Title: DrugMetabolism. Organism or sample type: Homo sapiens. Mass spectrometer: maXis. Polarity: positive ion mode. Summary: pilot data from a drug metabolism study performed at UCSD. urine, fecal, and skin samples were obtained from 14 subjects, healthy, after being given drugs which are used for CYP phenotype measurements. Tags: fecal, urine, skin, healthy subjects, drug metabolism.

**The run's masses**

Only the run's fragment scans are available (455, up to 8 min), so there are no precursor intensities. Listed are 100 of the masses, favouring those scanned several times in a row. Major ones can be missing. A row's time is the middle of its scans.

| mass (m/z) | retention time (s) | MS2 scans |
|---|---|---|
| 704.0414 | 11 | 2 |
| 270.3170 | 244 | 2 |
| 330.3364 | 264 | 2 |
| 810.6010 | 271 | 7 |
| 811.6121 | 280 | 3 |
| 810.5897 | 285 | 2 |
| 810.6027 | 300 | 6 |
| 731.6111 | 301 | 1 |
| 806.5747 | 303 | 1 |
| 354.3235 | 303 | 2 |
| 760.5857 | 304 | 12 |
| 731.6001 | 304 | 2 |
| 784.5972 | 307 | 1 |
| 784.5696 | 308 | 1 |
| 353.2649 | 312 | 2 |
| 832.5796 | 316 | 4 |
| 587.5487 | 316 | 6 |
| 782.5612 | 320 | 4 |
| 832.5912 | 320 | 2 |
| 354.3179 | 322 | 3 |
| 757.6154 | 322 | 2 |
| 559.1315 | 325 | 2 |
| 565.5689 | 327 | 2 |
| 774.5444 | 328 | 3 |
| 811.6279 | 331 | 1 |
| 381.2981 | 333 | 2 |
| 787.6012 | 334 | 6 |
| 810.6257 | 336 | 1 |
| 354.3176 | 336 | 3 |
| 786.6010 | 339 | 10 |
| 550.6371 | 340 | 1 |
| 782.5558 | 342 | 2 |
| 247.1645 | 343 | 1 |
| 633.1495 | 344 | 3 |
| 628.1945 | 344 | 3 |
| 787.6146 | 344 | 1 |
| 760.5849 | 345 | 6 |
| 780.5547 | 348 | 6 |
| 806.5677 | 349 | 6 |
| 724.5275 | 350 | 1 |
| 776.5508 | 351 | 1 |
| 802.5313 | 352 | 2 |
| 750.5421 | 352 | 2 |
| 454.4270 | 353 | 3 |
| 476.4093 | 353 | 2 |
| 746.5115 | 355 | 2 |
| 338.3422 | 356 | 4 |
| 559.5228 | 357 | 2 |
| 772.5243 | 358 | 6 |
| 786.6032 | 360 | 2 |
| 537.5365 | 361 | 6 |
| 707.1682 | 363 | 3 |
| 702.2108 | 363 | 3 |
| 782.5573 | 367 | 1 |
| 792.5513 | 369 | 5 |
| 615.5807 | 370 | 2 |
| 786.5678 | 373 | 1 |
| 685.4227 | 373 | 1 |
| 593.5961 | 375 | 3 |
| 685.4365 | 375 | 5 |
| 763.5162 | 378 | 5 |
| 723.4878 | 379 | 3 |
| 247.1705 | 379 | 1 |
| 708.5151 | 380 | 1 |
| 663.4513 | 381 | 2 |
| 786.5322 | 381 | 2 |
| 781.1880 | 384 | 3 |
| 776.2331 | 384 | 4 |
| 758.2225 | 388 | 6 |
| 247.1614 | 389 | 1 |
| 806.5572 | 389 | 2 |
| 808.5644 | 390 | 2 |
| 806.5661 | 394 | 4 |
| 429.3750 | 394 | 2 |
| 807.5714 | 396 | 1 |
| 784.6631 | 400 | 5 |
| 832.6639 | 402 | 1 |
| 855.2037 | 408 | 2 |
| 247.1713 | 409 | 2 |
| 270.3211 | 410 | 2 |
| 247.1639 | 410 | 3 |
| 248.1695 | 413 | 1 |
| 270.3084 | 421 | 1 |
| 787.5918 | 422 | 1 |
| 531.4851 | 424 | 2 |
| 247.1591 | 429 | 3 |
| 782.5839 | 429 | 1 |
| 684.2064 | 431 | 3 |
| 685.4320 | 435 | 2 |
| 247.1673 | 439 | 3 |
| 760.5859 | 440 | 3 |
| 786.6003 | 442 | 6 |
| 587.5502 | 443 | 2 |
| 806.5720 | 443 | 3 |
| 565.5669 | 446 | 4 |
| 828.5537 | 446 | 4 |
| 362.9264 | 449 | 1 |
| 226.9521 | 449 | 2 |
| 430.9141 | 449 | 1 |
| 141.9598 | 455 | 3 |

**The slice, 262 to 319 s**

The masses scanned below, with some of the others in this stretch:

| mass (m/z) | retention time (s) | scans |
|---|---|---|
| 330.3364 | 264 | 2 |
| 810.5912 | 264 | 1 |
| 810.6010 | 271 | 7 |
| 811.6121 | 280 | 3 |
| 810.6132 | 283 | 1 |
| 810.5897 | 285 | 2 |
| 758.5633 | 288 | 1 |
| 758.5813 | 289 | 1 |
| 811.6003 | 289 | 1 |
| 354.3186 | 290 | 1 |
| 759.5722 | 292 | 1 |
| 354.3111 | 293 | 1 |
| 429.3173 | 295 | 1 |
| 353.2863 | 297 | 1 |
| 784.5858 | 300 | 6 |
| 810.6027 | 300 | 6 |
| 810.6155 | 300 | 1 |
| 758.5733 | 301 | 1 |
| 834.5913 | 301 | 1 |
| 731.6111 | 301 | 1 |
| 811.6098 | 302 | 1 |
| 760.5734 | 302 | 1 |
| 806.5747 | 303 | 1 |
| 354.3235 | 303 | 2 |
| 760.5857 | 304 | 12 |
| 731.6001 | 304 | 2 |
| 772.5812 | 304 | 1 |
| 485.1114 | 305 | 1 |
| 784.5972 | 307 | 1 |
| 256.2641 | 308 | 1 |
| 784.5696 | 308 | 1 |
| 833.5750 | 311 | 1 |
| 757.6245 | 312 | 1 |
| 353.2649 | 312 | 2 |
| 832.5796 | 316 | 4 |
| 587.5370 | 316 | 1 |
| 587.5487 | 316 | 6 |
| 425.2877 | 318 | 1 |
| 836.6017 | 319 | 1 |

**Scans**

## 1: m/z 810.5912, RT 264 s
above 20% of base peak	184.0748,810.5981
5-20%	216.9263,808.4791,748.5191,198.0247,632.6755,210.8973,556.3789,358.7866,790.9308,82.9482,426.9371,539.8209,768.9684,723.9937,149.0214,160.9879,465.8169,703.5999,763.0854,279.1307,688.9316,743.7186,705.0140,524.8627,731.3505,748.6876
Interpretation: A weak lead: PC 38:4, C46H84NO8P, [M+H]+. This scan alone may not settle the call.
Peak assignments: 810.5981 C46H85NO8P+ precursor; 748.5191 C43H75NO7P+; 184.0748 C12H10NO+; 149.0214 C8H5O3+

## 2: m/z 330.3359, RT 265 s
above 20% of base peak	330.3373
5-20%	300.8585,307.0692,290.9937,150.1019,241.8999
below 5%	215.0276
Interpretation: Tentative composition C20H44NO2+. This scan alone may not settle the call.

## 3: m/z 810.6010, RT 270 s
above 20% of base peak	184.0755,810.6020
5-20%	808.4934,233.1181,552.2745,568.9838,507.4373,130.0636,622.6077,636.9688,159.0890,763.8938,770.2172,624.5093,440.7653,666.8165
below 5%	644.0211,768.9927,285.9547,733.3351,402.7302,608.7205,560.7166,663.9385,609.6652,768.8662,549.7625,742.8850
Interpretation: Likely formula C46H84NO8P ([M+H]+, ion C46H85NO8P+).
Peak assignments: 810.6020 C46H85NO8P+ precursor; 624.5093 C37H71NO4P+ loss of C9H14O4; 507.4373 C32H59O4+; 233.1181 C14H17O3+; 184.0755 C12H10NO+; 130.0636 C9H8N+

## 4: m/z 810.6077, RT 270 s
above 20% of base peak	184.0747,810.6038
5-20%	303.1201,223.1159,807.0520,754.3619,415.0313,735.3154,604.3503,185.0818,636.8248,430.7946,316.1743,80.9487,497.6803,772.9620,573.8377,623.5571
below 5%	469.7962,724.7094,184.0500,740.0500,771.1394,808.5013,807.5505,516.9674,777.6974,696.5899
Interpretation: A weak lead: PC 38:4, C46H84NO8P, [M+H]+. This scan alone may not settle the call.
Peak assignments: 810.6038 C46H85NO8P+ precursor; 623.5571 C39H75O5+ loss of C7H10NO3P; 185.0818 C9H13O4+; 184.0747 C12H10NO+

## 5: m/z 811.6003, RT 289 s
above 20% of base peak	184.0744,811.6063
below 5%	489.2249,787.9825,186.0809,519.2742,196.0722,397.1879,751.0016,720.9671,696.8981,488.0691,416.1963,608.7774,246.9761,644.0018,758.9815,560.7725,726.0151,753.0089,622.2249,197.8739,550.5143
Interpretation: A weak lead: PC 38:4, C46H84NO8P, [M+H]+. The selected precursor is its M+1 isotope peak.

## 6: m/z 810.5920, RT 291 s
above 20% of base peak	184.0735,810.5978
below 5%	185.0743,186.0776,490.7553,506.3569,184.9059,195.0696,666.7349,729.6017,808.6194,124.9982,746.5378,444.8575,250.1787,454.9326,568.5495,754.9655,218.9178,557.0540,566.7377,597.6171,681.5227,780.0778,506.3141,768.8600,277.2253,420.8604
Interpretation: Likely the lipid PC 38:4 (C46H84NO8P, [M+H]+).

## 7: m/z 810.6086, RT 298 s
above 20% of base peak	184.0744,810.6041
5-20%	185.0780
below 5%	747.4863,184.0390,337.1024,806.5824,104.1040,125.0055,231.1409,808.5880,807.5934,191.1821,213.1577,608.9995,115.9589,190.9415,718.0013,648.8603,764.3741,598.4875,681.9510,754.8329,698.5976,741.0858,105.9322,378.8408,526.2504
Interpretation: Likely formula C46H84NO8P ([M+H]+, ion C46H85NO8P+). This scan alone may not settle the call.

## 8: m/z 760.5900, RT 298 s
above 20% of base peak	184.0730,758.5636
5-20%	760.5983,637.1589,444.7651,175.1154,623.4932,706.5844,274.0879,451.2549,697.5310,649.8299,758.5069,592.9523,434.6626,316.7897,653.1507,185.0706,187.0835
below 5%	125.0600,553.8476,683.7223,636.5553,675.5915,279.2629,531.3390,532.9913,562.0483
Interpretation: A weak lead: PC 34:1, C42H82NO8P, [M+H]+. This scan alone may not settle the call.
Peak assignments: 636.5553 C39H74NO5+ loss of C3H9O3P; 623.4932 C34H72O7P+ loss of C8H11NO; 531.3390 C28H52O7P+; 125.0600 C7H9O2+

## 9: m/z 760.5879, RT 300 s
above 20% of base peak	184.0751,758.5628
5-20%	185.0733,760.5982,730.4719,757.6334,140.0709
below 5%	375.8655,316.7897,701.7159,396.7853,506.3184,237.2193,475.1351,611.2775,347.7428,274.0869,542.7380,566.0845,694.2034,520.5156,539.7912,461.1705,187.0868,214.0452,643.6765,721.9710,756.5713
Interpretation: Likely the lipid PC 34:1 (C42H82NO8P, [M+H]+).
Peak assignments: 506.3184 C25H49NO7P+; 184.0751 C12H10NO+; 140.0709 C7H10NO2+

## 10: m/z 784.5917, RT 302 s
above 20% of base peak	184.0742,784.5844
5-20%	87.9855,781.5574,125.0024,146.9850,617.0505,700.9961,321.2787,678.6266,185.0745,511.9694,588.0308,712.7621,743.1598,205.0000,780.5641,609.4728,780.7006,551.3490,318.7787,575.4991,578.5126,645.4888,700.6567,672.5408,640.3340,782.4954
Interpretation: Likely formula C44H82NO8P ([M+H]+, ion C44H83NO8P+). This scan alone may not settle the call.
Peak assignments: 784.5844 C44H83NO8P+ precursor; 645.4888 C36H70O7P+ loss of C8H13NO; 578.5126 C36H68NO4+; 575.4991 C37H67O4+; 321.2787 C21H37O2+; 146.9850 C4H4O4P+

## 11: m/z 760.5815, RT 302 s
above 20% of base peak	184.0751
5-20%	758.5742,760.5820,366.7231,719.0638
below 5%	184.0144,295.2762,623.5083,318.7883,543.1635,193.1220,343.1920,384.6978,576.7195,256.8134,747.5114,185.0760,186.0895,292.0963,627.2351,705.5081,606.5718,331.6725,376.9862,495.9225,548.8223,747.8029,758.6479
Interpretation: Likely the lipid PC 34:1 (C42H82NO8P, [M+H]+).
Peak assignments: 760.5820 C42H83NO8P+ precursor; 184.0751 C12H10NO+; 184.0144 C7H7NO3P+

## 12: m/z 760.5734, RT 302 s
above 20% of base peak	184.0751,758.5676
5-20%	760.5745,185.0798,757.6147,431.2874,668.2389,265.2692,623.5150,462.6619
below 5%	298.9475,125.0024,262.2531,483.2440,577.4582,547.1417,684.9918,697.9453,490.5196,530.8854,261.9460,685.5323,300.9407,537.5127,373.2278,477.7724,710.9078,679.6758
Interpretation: A weak lead: PC 34:2, C42H80NO8P, [M+H]+. The selected precursor is its M+2 isotope peak.

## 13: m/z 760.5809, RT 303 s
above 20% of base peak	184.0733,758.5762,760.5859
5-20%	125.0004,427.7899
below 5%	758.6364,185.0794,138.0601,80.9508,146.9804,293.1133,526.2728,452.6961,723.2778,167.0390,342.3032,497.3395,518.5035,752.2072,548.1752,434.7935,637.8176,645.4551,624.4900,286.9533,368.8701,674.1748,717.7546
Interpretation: Likely the lipid PC 34:1 (C42H82NO8P, [M+H]+). This scan alone may not settle the call.
Peak assignments: 760.5859 C42H83NO8P+ precursor; 125.0004 C2H6O4P+

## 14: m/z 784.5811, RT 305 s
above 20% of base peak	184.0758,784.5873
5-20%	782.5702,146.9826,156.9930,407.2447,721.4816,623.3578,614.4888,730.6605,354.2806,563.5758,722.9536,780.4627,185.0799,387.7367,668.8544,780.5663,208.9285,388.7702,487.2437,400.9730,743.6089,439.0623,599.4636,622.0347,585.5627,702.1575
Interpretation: Likely the lipid PC 36:3 (C44H82NO8P, [M+H]+).
Peak assignments: 784.5873 C44H83NO8P+ precursor; 614.4888 C35H69NO5P+ loss of C9H14O3; 599.4636 C31H68O8P+ loss of C13H15N; 585.5627 C40H73O2+ loss of C4H10NO6P; 563.5758 C38H75O2+; 487.2437 C24H40O8P+; 354.2806 C24H36NO+; 184.0758 C12H10NO+; 146.9826 C4H4O4P+

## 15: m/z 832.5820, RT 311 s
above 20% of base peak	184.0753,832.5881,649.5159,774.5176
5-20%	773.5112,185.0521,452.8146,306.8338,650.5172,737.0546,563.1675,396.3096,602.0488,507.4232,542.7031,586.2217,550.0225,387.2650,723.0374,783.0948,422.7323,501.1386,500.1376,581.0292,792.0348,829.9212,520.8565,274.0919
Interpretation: A weak lead: PC 40:7, C48H82NO8P, [M+H]+.
Peak assignments: 832.5881 C48H83NO8P+ precursor; 773.5112 C45H74O8P+ loss of C3H9N; 396.3096 C23H42NO4+; 184.0753 C12H10NO+

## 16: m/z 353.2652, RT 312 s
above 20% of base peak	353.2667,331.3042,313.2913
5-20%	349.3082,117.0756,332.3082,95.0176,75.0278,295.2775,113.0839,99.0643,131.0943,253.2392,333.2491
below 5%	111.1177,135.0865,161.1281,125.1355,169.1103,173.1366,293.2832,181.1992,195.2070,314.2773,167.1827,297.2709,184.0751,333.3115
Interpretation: Tentative composition C19H38NaO4+. This ion alone may not settle the call. Some main peaks are unassigned, so the spectrum may be mixed.

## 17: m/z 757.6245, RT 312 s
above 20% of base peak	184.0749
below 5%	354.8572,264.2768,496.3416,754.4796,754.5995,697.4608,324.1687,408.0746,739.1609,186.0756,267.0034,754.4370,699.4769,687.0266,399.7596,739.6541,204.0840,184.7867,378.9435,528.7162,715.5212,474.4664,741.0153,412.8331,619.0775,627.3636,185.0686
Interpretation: Fragments are those of a sphingomyelin. Mass fits SM 38:2;O2, C43H85N2O6P, as [M+H]+. Sum composition; the individual chains are not resolved.
Peak assignments: 184.0749 C12H10NO+

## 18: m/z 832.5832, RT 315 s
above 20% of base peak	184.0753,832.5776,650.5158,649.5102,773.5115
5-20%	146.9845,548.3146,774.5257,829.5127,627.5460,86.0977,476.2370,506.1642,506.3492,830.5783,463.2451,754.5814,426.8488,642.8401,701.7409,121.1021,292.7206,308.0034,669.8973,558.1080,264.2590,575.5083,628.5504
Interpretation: Likely formula C48H84NO9P ([M+H-H2O]+, ion C48H83NO8P+).
Peak assignments: 832.5776 C48H83NO8P+ precursor; 773.5115 C45H74O8P+ loss of C3H9N; 754.5814 C47H81NO4P+ loss of CH2O4; 476.2370 C22H39NO8P+; 463.2451 C22H40O8P+; 184.0753 C12H10NO+; 146.9845 C4H4O4P+; 121.1021 C9H13+; 86.0977 C5H12N+

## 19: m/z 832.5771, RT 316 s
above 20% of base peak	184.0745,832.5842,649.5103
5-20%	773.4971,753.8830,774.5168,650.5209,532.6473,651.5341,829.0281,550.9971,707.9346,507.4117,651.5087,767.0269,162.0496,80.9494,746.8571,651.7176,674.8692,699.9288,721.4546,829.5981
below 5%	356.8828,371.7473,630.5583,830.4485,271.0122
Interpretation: Likely the lipid PC 40:7 (C48H82NO8P, [M+H]+). This scan alone may not settle the call.
Peak assignments: 832.5842 C48H83NO8P+ precursor; 271.0122 C14H8O4P+

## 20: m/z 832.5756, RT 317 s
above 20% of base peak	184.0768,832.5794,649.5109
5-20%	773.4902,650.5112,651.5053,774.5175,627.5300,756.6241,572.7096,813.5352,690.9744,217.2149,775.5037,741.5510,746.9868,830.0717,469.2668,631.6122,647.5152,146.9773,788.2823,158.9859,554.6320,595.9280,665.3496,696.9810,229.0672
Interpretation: Tentative composition C48H83NO8P+. This scan alone may not settle the call.
Peak assignments: 832.5794 C48H83NO8P+ precursor; 741.5510 C46H78O5P+ loss of C2H5NO3; 631.6122 C46H79+; 469.2668 C25H42O6P+; 217.2149 C13H29O2+; 184.0768 C12H10NO+

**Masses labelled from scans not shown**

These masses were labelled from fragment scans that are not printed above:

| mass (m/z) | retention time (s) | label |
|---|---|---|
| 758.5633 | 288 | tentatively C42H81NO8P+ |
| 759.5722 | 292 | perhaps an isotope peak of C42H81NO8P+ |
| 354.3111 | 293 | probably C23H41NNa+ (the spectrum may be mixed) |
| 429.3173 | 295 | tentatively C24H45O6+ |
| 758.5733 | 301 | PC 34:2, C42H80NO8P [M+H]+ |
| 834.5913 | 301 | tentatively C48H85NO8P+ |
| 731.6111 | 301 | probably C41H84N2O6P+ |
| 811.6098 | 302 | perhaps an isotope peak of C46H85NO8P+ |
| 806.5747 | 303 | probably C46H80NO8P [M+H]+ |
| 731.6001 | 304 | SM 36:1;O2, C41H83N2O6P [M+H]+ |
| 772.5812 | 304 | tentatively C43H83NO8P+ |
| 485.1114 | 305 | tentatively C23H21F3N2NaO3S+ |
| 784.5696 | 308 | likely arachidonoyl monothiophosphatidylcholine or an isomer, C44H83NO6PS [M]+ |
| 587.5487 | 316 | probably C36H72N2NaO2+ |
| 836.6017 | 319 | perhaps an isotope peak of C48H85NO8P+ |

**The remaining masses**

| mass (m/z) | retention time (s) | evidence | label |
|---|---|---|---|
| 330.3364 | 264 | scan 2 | tentatively C20H44NO2+ |
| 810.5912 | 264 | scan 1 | tentatively PC 38:4, C46H84NO8P [M+H]+ |
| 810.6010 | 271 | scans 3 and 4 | tentatively PC 38:4, C46H84NO8P [M+H]+ |
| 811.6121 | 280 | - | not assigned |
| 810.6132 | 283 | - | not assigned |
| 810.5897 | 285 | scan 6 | likely PC 38:4, C46H84NO8P [M+H]+ |
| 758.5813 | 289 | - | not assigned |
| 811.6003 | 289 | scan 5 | perhaps an isotope peak of C46H85NO8P+ |
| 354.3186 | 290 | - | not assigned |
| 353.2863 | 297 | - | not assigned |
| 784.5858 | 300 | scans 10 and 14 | likely PC 36:3, C44H82NO8P [M+H]+ |
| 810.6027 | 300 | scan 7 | probably C46H84NO8P [M+H]+ |
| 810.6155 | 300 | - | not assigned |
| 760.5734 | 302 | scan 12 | perhaps an isotope peak of C42H81NO8P+ |
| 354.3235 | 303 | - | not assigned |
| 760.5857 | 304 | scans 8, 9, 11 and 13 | likely PC 34:1, C42H82NO8P [M+H]+ |
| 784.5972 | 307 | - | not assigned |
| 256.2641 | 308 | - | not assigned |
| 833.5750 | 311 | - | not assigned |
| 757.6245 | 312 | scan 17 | SM 38:2;O2, C43H85N2O6P [M+H]+ |
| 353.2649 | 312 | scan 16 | tentatively C19H38NaO4+ (the spectrum may be mixed) |
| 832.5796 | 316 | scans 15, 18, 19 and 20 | likely PC 40:7, C48H82NO8P [M+H]+ |
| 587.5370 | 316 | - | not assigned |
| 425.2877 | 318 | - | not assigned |